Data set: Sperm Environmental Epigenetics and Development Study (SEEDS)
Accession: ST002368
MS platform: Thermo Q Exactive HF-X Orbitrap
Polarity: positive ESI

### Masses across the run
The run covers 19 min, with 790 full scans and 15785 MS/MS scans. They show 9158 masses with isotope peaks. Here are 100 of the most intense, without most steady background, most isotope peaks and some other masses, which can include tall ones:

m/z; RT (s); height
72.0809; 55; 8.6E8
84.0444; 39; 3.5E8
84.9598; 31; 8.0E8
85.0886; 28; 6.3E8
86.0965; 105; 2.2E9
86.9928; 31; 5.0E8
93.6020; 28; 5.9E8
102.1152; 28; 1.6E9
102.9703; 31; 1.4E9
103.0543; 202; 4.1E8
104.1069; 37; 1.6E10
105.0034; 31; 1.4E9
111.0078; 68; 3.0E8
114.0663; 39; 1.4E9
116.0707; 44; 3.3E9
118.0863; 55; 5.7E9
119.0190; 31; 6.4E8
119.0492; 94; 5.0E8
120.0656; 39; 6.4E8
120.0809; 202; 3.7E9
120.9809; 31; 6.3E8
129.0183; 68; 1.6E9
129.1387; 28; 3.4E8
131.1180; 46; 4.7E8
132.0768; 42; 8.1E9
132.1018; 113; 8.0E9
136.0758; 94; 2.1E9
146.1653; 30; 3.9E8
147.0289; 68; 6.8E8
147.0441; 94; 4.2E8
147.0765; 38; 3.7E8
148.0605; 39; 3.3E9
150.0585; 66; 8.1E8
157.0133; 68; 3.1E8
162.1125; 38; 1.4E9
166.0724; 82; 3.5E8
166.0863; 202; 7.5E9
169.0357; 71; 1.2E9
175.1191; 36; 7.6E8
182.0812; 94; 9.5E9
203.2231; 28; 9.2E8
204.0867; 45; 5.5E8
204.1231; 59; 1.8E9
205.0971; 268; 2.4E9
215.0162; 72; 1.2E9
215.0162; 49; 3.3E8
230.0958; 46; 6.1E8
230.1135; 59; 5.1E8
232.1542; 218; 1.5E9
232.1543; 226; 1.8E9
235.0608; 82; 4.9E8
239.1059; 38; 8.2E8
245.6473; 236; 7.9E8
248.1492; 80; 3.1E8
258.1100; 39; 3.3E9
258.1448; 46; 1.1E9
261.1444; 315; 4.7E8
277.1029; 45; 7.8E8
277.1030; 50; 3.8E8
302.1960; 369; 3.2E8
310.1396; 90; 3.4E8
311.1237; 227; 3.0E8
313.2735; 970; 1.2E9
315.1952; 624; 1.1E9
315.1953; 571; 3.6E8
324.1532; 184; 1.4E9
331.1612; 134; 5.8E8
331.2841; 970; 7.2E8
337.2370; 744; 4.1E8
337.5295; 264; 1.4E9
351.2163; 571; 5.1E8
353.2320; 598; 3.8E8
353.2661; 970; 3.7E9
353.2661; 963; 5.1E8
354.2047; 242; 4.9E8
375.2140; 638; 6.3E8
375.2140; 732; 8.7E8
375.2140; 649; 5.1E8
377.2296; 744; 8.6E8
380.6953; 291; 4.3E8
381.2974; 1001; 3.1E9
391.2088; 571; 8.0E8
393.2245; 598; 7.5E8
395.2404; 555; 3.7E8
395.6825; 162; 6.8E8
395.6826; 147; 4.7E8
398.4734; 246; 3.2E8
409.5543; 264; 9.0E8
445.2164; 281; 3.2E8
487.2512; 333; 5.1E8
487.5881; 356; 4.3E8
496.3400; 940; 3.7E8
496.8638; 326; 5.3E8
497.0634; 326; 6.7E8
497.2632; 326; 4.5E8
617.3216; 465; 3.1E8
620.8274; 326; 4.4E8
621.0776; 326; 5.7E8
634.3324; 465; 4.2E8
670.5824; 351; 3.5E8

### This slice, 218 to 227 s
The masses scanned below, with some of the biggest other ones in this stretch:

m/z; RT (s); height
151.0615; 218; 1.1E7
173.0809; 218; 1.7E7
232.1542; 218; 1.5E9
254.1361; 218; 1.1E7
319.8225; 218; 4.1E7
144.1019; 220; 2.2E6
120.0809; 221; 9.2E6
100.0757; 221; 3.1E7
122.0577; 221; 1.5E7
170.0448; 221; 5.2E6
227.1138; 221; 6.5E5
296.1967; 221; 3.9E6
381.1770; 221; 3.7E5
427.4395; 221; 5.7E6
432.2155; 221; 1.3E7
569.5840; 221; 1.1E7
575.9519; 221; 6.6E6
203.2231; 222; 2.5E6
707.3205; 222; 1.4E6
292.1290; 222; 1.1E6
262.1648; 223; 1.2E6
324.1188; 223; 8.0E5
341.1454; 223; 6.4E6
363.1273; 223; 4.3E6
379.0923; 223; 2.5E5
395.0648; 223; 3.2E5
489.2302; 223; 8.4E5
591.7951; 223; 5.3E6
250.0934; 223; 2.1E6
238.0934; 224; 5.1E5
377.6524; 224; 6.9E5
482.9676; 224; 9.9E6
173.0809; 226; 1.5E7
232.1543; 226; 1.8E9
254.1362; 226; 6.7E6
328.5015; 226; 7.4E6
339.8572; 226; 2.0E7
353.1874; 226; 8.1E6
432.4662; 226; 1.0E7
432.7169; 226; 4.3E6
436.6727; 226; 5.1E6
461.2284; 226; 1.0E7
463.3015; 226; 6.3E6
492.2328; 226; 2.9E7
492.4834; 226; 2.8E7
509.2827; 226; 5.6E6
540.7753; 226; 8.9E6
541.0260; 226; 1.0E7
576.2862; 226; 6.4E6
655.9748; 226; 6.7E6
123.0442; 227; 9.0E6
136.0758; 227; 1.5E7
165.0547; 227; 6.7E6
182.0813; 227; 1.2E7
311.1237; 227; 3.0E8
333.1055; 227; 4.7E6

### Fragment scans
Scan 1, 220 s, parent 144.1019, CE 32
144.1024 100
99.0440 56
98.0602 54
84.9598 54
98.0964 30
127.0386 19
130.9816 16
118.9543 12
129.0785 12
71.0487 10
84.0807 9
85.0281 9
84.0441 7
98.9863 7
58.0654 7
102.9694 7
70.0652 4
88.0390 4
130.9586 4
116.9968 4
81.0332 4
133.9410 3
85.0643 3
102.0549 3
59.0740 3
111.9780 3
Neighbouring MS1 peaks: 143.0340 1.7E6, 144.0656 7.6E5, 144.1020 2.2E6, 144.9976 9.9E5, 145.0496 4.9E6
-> The ion is C7H14NO2+. May be an in-source fragment. (p = 0.98).
Peak assignments:
58.0654 = C3H8N+ (loss of C4H6O2)
70.0652 = C4H8N+ (loss of C3H6O2)
71.0487 = C4H7O+ (loss of C3H7NO)
81.0332 = C5H5O+
84.0441 = C4H6NO+ (loss of C3H8O)
84.0807 = C5H10N+ (loss of C2H4O2)
85.0281 = C4H5O2+ (loss of C3H9N)
85.0643 = C5H9O+ (loss of C2H5NO)
88.0390 = C3H6NO2+ (loss of C4H8)
98.0602 = C5H8NO+ (loss of C2H6O)
98.0964 = C6H12N+ (loss of CH2O2)
99.0440 = C5H7O2+ (loss of C2H7N)
102.0549 = C4H8NO2+ (loss of C3H6)
144.1024 = C7H14NO2+ precursor

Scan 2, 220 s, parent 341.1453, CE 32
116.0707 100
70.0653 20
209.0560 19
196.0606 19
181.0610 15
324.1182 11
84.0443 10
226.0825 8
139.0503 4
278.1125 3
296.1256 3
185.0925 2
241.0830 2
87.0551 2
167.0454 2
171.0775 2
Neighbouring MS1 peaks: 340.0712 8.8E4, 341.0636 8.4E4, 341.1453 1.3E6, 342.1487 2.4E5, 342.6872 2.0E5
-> The ion is C14H21N4O6+. (p = 1.00).
Peak assignments:
70.0653 = C4H8N+
84.0443 = C4H6NO+
116.0707 = C5H10NO2+
139.0503 = C6H7N2O2+
181.0610 = C8H9N2O3+
196.0606 = C9H10NO4+
209.0560 = C9H9N2O4+
226.0825 = C9H12N3O4+
324.1182 = C14H18N3O6+ (loss of NH3)

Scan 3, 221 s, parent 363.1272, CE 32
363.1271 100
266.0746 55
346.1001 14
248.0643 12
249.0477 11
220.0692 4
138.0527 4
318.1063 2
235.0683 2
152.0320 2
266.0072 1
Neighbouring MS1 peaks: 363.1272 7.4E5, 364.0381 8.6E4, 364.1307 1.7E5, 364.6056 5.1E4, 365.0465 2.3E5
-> Appears at about the same time as scan 2, and together they fit one molecule, C14H20N4O6, as [M+H]+ there and [M+Na]+ here. The ion is then C14H20N4NaO6+.
Peak assignments:
138.0527 = C5H9NNaO2+
220.0692 = C8H11N3NaO3+
248.0643 = C9H11N3NaO4+
249.0477 = C9H10N2NaO5+
266.0746 = C9H13N3NaO5+ (loss of C5H7NO)
318.1063 = C13H17N3NaO5+ (loss of CH3NO)
346.1001 = C14H17N3NaO6+ (loss of NH3)
363.1271 = C14H20N4NaO6+ precursor
Structure candidates for C14H20N4O6 [M+Na]+, most likely first:
NC(=O)CC(NC(=O)C1CCC(=O)N1)C(=O)N1CCCC1C(=O)O (in silico): 13%
other: 87%

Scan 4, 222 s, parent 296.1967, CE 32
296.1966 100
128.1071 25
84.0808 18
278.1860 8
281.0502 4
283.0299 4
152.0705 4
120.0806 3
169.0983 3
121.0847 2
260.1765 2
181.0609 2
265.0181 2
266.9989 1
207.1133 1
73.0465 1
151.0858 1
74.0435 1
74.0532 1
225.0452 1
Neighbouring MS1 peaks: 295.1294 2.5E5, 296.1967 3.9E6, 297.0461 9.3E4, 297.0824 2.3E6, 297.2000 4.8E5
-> C15H26N3O3+ fits the precursor's mass; [M+H]+ of C15H25N3O3. Structure not assigned.
Peak assignments:
84.0808 = C5H10N+
120.0806 = C8H10N+
128.1071 = C7H14NO+
152.0705 = C8H10NO2+
181.0609 = C8H9N2O3+
207.1133 = C11H15N2O2+ (loss of C4H11NO)
260.1765 = C15H22N3O+ (loss of 2 H2O)
278.1860 = C15H24N3O2+ (loss of H2O)
296.1966 = C15H26N3O3+ precursor

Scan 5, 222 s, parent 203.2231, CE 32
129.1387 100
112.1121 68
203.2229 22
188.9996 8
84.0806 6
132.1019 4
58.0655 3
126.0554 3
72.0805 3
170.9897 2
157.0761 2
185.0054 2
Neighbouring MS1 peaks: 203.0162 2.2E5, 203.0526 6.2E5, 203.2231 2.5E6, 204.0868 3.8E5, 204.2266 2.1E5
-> Spermine, C10H26N4, [M+H]+, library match (level 2). SMILES NCCCNCCCCNCCCN. (Organic nitrogen compounds > Organonitrogen compounds).
Peak assignments:
58.0655 = C3H8N+
72.0805 = C4H10N+
84.0806 = C5H10N+
129.1387 = C7H17N2+ (loss of C3H10N2)
203.2229 = C10H27N4+ precursor

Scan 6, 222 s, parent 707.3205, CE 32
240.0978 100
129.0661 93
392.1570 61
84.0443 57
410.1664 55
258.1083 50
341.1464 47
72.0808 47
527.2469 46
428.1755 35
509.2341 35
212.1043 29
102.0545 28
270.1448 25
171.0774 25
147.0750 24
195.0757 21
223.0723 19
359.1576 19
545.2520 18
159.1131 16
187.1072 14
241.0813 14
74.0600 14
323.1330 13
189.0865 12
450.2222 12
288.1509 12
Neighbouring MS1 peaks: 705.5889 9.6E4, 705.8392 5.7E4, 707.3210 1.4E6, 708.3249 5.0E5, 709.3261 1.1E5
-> Ion C27H47N8O14+, likely [M+H]+ of C27H46N8O14; structure open. (p = 0.94). Class: Polypeptides.
Peak assignments:
72.0808 = C4H10N+
74.0600 = C3H8NO+
84.0443 = C4H6NO+
102.0545 = C4H8NO2+
129.0661 = C5H9N2O2+
159.1131 = C7H15N2O2+
171.0774 = C7H11N2O3+
187.1072 = C8H15N2O3+
189.0865 = C7H13N2O4+
195.0757 = C9H11N2O3+
212.1043 = C11H16O4+•
240.0978 = C10H14N3O4+
241.0813 = C10H13N2O5+
258.1083 = C10H16N3O5+
270.1448 = C12H20N3O4+
288.1509 = C7H22N5O7+
323.1330 = C13H23O9+
545.2520 = C17H37N8O12+

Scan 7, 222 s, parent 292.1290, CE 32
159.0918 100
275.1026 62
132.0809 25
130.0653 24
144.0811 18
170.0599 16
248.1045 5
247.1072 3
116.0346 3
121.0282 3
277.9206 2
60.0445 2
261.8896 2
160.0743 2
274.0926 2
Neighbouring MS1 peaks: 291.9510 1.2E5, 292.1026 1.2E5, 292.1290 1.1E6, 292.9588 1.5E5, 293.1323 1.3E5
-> Likely Trp-Ser, NC(Cc1c[nH]c2ccccc12)C(=O)NC(CO)C(=O)O or a close isomer (C14H17N3O4, [M+H]+). (p = 0.73). Class: Carboxylic acids and derivatives.
Peak assignments:
130.0653 = C9H8N+
132.0809 = C9H10N+
144.0811 = C10H10N+
159.0918 = C10H11N2+
170.0599 = C11H8NO+
275.1026 = C14H15N2O4+ (loss of NH3)

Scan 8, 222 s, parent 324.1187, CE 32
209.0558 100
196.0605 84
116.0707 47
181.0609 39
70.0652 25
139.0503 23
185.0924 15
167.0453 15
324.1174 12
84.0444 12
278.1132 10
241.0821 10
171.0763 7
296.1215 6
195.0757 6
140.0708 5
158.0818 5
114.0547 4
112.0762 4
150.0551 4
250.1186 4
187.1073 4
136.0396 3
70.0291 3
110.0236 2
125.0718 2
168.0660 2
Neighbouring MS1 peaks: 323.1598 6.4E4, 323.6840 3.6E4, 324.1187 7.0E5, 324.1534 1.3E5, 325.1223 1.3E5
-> Elutes with scan 2, and the two masses fit one molecule, C14H20N4O6, as [M+H]+ there and [M+H-NH3]+ here. That would make the ion C14H18N3O6+.
Peak assignments:
70.0652 = C4H8N+
84.0444 = C4H6NO+
112.0762 = C6H10NO+
114.0547 = C5H8NO2+
116.0707 = C5H10NO2+
139.0503 = C6H7N2O2+
140.0708 = C7H10NO2+
158.0818 = C7H12NO3+
167.0453 = C7H7N2O3+
171.0763 = C7H11N2O3+
181.0609 = C8H9N2O3+
185.0924 = C8H13N2O3+
195.0757 = C9H11N2O3+
196.0605 = C9H10NO4+
209.0558 = C9H9N2O4+
241.0821 = C10H13N2O5+ (loss of C4H5NO)
278.1132 = C13H16N3O4+ (loss of CH2O2)
324.1174 = C14H18N3O6+ precursor

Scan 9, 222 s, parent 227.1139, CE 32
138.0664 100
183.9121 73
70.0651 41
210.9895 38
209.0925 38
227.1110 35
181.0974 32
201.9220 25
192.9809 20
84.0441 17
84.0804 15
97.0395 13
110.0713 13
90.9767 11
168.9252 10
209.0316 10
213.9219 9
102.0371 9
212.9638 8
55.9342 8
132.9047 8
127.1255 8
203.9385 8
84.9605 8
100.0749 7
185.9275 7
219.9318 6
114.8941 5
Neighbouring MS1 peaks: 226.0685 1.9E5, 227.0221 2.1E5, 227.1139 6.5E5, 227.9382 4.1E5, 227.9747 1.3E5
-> Tentative composition C9H15N4O3+.

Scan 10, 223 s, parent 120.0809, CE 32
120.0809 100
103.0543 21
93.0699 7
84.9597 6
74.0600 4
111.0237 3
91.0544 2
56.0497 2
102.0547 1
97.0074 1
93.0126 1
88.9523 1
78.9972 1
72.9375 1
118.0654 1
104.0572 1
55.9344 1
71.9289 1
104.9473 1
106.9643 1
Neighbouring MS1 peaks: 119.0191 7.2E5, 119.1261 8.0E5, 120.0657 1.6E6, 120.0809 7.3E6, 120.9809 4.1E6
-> The ion is C8H10N+. (p = 1.00). Class: Organonitrogen compounds. May be an in-source fragment.
Peak assignments:
56.0497 = C3H6N+ (loss of C5H4)
91.0544 = C7H7+ (loss of CH3N)
93.0699 = C7H9+ (loss of HCN)
103.0543 = C8H7+ (loss of NH3)
120.0809 = C8H10N+ precursor

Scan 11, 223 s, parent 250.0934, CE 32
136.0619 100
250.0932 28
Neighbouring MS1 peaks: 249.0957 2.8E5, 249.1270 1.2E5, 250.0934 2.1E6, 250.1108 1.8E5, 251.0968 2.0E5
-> The ion is C10H12N5O3+. (p = 1.00).
Peak assignments:
136.0619 = C5H6N5+
250.0932 = C10H12N5O3+ precursor

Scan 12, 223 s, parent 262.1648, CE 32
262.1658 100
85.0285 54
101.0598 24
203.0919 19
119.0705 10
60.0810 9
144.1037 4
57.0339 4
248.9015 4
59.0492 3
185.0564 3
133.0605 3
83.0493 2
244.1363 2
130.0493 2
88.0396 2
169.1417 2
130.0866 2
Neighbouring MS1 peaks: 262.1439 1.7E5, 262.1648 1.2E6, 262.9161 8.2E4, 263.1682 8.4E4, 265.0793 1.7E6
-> Fragments are those of a acylcarnitine. Mass fits CAR 5:0;O, C12H23NO5, as [M+H]+.
Peak assignments:
57.0339 = C3H5O+
59.0492 = C3H7O+
60.0810 = C3H10N+
83.0493 = C5H7O+
85.0285 = C4H5O2+
101.0598 = C5H9O2+
119.0705 = C5H11O3+
203.0919 = C9H15O5+ (loss of C3H9N)
262.1658 = C12H24NO5+ precursor

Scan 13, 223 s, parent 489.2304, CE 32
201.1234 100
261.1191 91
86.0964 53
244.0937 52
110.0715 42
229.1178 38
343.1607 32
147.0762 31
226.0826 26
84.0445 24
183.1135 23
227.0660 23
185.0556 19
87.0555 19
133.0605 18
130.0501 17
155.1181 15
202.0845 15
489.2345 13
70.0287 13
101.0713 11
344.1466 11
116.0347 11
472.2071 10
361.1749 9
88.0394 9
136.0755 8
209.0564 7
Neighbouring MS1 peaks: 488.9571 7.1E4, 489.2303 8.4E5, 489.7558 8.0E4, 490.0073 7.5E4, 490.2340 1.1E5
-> Ion C19H33N6O9+, likely [M+H]+ of C19H32N6O9; structure open. (p = 0.98). Class: Polypeptides.
Peak assignments:
70.0287 = C3H4NO+
84.0445 = C4H6NO+
86.0964 = C5H12N+
87.0555 = C3H7N2O+
88.0394 = C3H6NO2+
101.0713 = C4H9N2O+
110.0715 = C5H8N3+
116.0347 = C4H6NO3+
130.0501 = C5H8NO3+
133.0605 = C4H9N2O3+
136.0755 = C8H10NO+
147.0762 = C5H11N2O3+
155.1181 = C8H15N2O+
183.1135 = C9H15N2O2+
185.0556 = C7H9N2O4+
201.1234 = C9H17N2O3+
226.0826 = C9H12N3O4+
227.0660 = C9H11N2O5+
229.1178 = C10H17N2O4+
244.0937 = C9H14N3O5+
261.1191 = C9H17N4O5+
343.1607 = C14H23N4O6+
489.2345 = C19H33N6O9+ precursor

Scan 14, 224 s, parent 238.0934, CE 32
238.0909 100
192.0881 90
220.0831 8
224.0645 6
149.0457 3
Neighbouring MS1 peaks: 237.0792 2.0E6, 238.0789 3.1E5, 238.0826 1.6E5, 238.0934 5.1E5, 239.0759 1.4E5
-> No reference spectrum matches. No confident formula. Neutral losses: CH2O2 to 192.0881. The spectrum may be mixed.

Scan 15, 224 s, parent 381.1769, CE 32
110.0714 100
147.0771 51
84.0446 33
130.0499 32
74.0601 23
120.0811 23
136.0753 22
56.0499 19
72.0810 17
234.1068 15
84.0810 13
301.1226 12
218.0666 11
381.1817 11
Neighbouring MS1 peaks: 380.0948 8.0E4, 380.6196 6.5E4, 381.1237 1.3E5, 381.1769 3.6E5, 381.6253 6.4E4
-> Tentative composition C17H25N4O6+. This ion alone may not settle the call. (p = 0.80).
Peak assignments:
56.0499 = C3H6N+
72.0810 = C4H10N+
74.0601 = C3H8NO+
84.0446 = C4H6NO+
84.0810 = C5H10N+
110.0714 = C5H8N3+
120.0811 = C8H10N+
130.0499 = C5H8NO3+
136.0753 = C8H10NO+
147.0771 = C5H11N2O3+
218.0666 = C8H12NO6+
381.1817 = C17H25N4O6+ precursor

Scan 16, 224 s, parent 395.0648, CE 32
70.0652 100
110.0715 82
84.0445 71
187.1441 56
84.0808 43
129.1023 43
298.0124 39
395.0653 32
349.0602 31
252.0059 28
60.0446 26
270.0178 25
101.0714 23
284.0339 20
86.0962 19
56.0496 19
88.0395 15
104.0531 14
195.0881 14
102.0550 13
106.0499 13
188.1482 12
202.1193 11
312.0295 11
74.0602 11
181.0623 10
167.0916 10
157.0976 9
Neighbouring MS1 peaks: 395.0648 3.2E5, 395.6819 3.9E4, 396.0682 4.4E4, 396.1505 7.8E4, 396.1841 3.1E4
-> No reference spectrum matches. Formula candidates: C15H15N4O7S+, score 0.09. Neutral losses: CH2O2 to 349.0602. By mass alone: 167.0916 C6H15O5+, 157.0976 C7H13N2O2+, 129.1023 C6H13N2O+, 110.0715 C5H8N3+, 106.0499 C3H8NO3+, 102.0550 C4H8NO2+, 101.0714 C4H9N2O+, 88.0395 C3H6NO2+, 86.0962 C5H12N+, 84.0808 C5H10N+, 84.0445 C4H6NO+, 74.0602 C3H8NO+, 70.0652 C4H8N+, 60.0446 C2H6NO+, 56.0496 C3H6N+. Commonly read as 110.0715 (histidine immonium), 86.0962 (leucine or isoleucine immonium), 84.0808 (lysine or pipecolate immonium), though other structures fit.

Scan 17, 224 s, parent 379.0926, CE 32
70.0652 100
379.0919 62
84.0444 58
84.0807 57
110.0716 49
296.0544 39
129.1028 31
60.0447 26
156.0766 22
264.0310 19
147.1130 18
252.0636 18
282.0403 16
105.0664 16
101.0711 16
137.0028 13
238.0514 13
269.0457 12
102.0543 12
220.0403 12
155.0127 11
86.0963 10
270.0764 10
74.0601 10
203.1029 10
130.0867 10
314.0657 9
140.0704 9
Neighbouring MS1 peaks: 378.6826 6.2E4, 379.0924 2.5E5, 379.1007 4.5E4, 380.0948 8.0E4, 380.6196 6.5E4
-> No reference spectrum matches. No confident formula. By mass alone: 156.0766 C6H10N3O2+, 147.1130 C6H15N2O2+, 140.0704 C7H10NO2+, 130.0867 C6H12NO2+, 129.1028 C6H13N2O+, 110.0716 C5H8N3+, 105.0664 C3H9N2O2+, 101.0711 C4H9N2O+, 86.0963 C5H12N+, 84.0807 C5H10N+, 84.0444 C4H6NO+, 74.0601 C3H8NO+, 70.0652 C4H8N+, 60.0447 C2H6NO+. Commonly read as 110.0716 (histidine immonium), 84.0807 (lysine or pipecolate immonium), 84.0444 (glutamate or glutamine fragment), though other structures fit.

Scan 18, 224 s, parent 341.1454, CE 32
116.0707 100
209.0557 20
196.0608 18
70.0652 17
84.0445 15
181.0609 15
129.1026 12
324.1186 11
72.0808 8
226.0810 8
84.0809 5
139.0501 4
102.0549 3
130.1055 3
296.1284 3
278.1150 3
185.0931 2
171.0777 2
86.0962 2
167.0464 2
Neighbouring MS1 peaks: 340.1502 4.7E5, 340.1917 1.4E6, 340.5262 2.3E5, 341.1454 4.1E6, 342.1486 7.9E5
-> Comes out with scan 3, and the two masses fit one molecule, C14H20N4O6, as [M+Na]+ there and [M+H]+ here. The ion is then C14H21N4O6+.
Peak assignments:
70.0652 = C4H8N+
72.0808 = C4H10N+
84.0445 = C4H6NO+
84.0809 = C5H10N+
116.0707 = C5H10NO2+
129.1026 = C6H13N2O+
139.0501 = C6H7N2O2+
181.0609 = C8H9N2O3+
196.0608 = C9H10NO4+
209.0557 = C9H9N2O4+
324.1186 = C14H18N3O6+ (loss of NH3)

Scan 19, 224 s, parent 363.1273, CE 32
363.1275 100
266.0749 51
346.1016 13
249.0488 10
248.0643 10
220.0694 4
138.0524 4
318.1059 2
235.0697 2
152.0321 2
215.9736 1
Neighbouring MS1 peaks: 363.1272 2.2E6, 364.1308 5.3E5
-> Comes out with scan 2, and the two masses fit one molecule, C14H20N4O6, as [M+H]+ there and [M+Na]+ here. That would make the ion C14H20N4NaO6+.
Peak assignments:
138.0524 = C5H9NNaO2+
220.0694 = C8H11N3NaO3+
248.0643 = C9H11N3NaO4+
249.0488 = C9H10N2NaO5+
266.0749 = C9H13N3NaO5+ (loss of C5H7NO)
318.1059 = C13H17N3NaO5+ (loss of CH3NO)
346.1016 = C14H17N3NaO6+ (loss of NH3)
363.1275 = C14H20N4NaO6+ precursor
Structure candidates for C14H20N4O6 [M+Na]+, most likely first:
NC(=O)CC(NC(=O)C1CCC(=O)N1)C(=O)N1CCCC1C(=O)O (in silico): 13%
other: 87%

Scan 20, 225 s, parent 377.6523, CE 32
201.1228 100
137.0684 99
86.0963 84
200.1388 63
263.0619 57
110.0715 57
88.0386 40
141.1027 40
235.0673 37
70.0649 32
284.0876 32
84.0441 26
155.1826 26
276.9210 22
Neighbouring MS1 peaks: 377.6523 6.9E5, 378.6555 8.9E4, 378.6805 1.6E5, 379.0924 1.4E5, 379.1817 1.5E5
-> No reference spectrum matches. No confident formula. By mass alone: 141.1027 C7H13N2O+, 110.0715 C5H8N3+, 86.0963 C5H12N+, 84.0441 C4H6NO+, 70.0649 C4H8N+. Commonly read as 110.0715 (histidine immonium), 86.0963 (leucine or isoleucine immonium), 84.0441 (glutamate or glutamine fragment), though other structures fit.

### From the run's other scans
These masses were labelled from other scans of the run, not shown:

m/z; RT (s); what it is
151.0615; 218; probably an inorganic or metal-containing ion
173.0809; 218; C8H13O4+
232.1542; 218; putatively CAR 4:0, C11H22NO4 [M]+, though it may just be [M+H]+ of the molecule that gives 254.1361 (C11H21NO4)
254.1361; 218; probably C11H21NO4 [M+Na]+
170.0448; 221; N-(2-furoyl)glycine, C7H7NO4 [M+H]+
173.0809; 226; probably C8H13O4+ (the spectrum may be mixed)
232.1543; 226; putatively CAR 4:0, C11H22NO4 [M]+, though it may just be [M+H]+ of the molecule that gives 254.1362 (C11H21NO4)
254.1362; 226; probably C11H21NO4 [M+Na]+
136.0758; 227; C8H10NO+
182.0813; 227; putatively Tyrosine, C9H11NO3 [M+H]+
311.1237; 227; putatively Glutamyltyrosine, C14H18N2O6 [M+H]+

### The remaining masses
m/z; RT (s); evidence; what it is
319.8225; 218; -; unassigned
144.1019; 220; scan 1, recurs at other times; C7H14NO2+ (perhaps background, or a peak's tail)
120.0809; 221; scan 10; C8H10N+
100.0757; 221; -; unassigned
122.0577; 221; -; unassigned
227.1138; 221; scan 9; tentatively C9H15N4O3+
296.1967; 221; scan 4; probably C15H25N3O3 [M+H]+
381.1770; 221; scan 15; tentatively C17H25N4O6+
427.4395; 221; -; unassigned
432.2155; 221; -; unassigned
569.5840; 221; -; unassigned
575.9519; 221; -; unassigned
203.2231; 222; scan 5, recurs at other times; putatively Spermine, C10H26N4 [M+H]+ (perhaps background, or a peak's tail)
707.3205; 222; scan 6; probably C27H46N8O14 [M+H]+
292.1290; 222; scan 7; likely Trp-Ser or an isomer, C14H17N3O4 [M+H]+
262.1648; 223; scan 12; CAR 5:0;O, C12H23NO5 [M+H]+
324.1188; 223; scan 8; probably C14H17N3O6 [M+H]+
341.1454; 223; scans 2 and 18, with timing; probably [M+H]+ of the molecule that gives 363.1273 (C14H20N4O6)
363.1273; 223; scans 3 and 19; probably C14H20N4O6 [M+Na]+
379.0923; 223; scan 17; unassigned
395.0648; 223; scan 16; unassigned
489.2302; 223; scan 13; probably C19H32N6O9 [M+H]+
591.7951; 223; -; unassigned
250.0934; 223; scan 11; C10H12N5O3+
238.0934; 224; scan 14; unassigned
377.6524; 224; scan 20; unassigned
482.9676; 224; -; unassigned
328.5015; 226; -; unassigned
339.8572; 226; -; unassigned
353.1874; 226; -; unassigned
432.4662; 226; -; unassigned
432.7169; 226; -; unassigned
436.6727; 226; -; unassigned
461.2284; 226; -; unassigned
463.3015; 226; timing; probably [2M+H]+ of the molecule that gives 254.1362 (C11H21NO4)
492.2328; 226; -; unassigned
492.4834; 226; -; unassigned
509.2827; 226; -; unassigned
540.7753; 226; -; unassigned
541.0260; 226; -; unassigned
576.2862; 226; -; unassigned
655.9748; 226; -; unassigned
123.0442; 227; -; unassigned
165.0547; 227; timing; probably [M+H-NH3]+ of the molecule that gives 182.0813 (putatively Tyrosine)
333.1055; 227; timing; probably [M+Na]+ of the molecule that gives 311.1237 (putatively Glutamyltyrosine)

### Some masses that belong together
- At 223 s, 2 masses probably come from one molecule, C14H20N4O6: 363.1273 [M+Na]+ and 341.1454 [M+H]+.
- At 226 s, 2 masses probably come from one molecule, C11H21NO4: 254.1362 [M+Na]+ and 463.3015 [2M+H]+.
- At 227 s, 2 masses probably come from one molecule, putatively Glutamyltyrosine (C14H18N2O6): 311.1237 [M+H]+ and 333.1055 [M+Na]+.
- At 227 s, 2 masses probably come from one molecule, putatively Tyrosine (C9H11NO3): 182.0813 [M+H]+ and 165.0547 [M+H-NH3]+.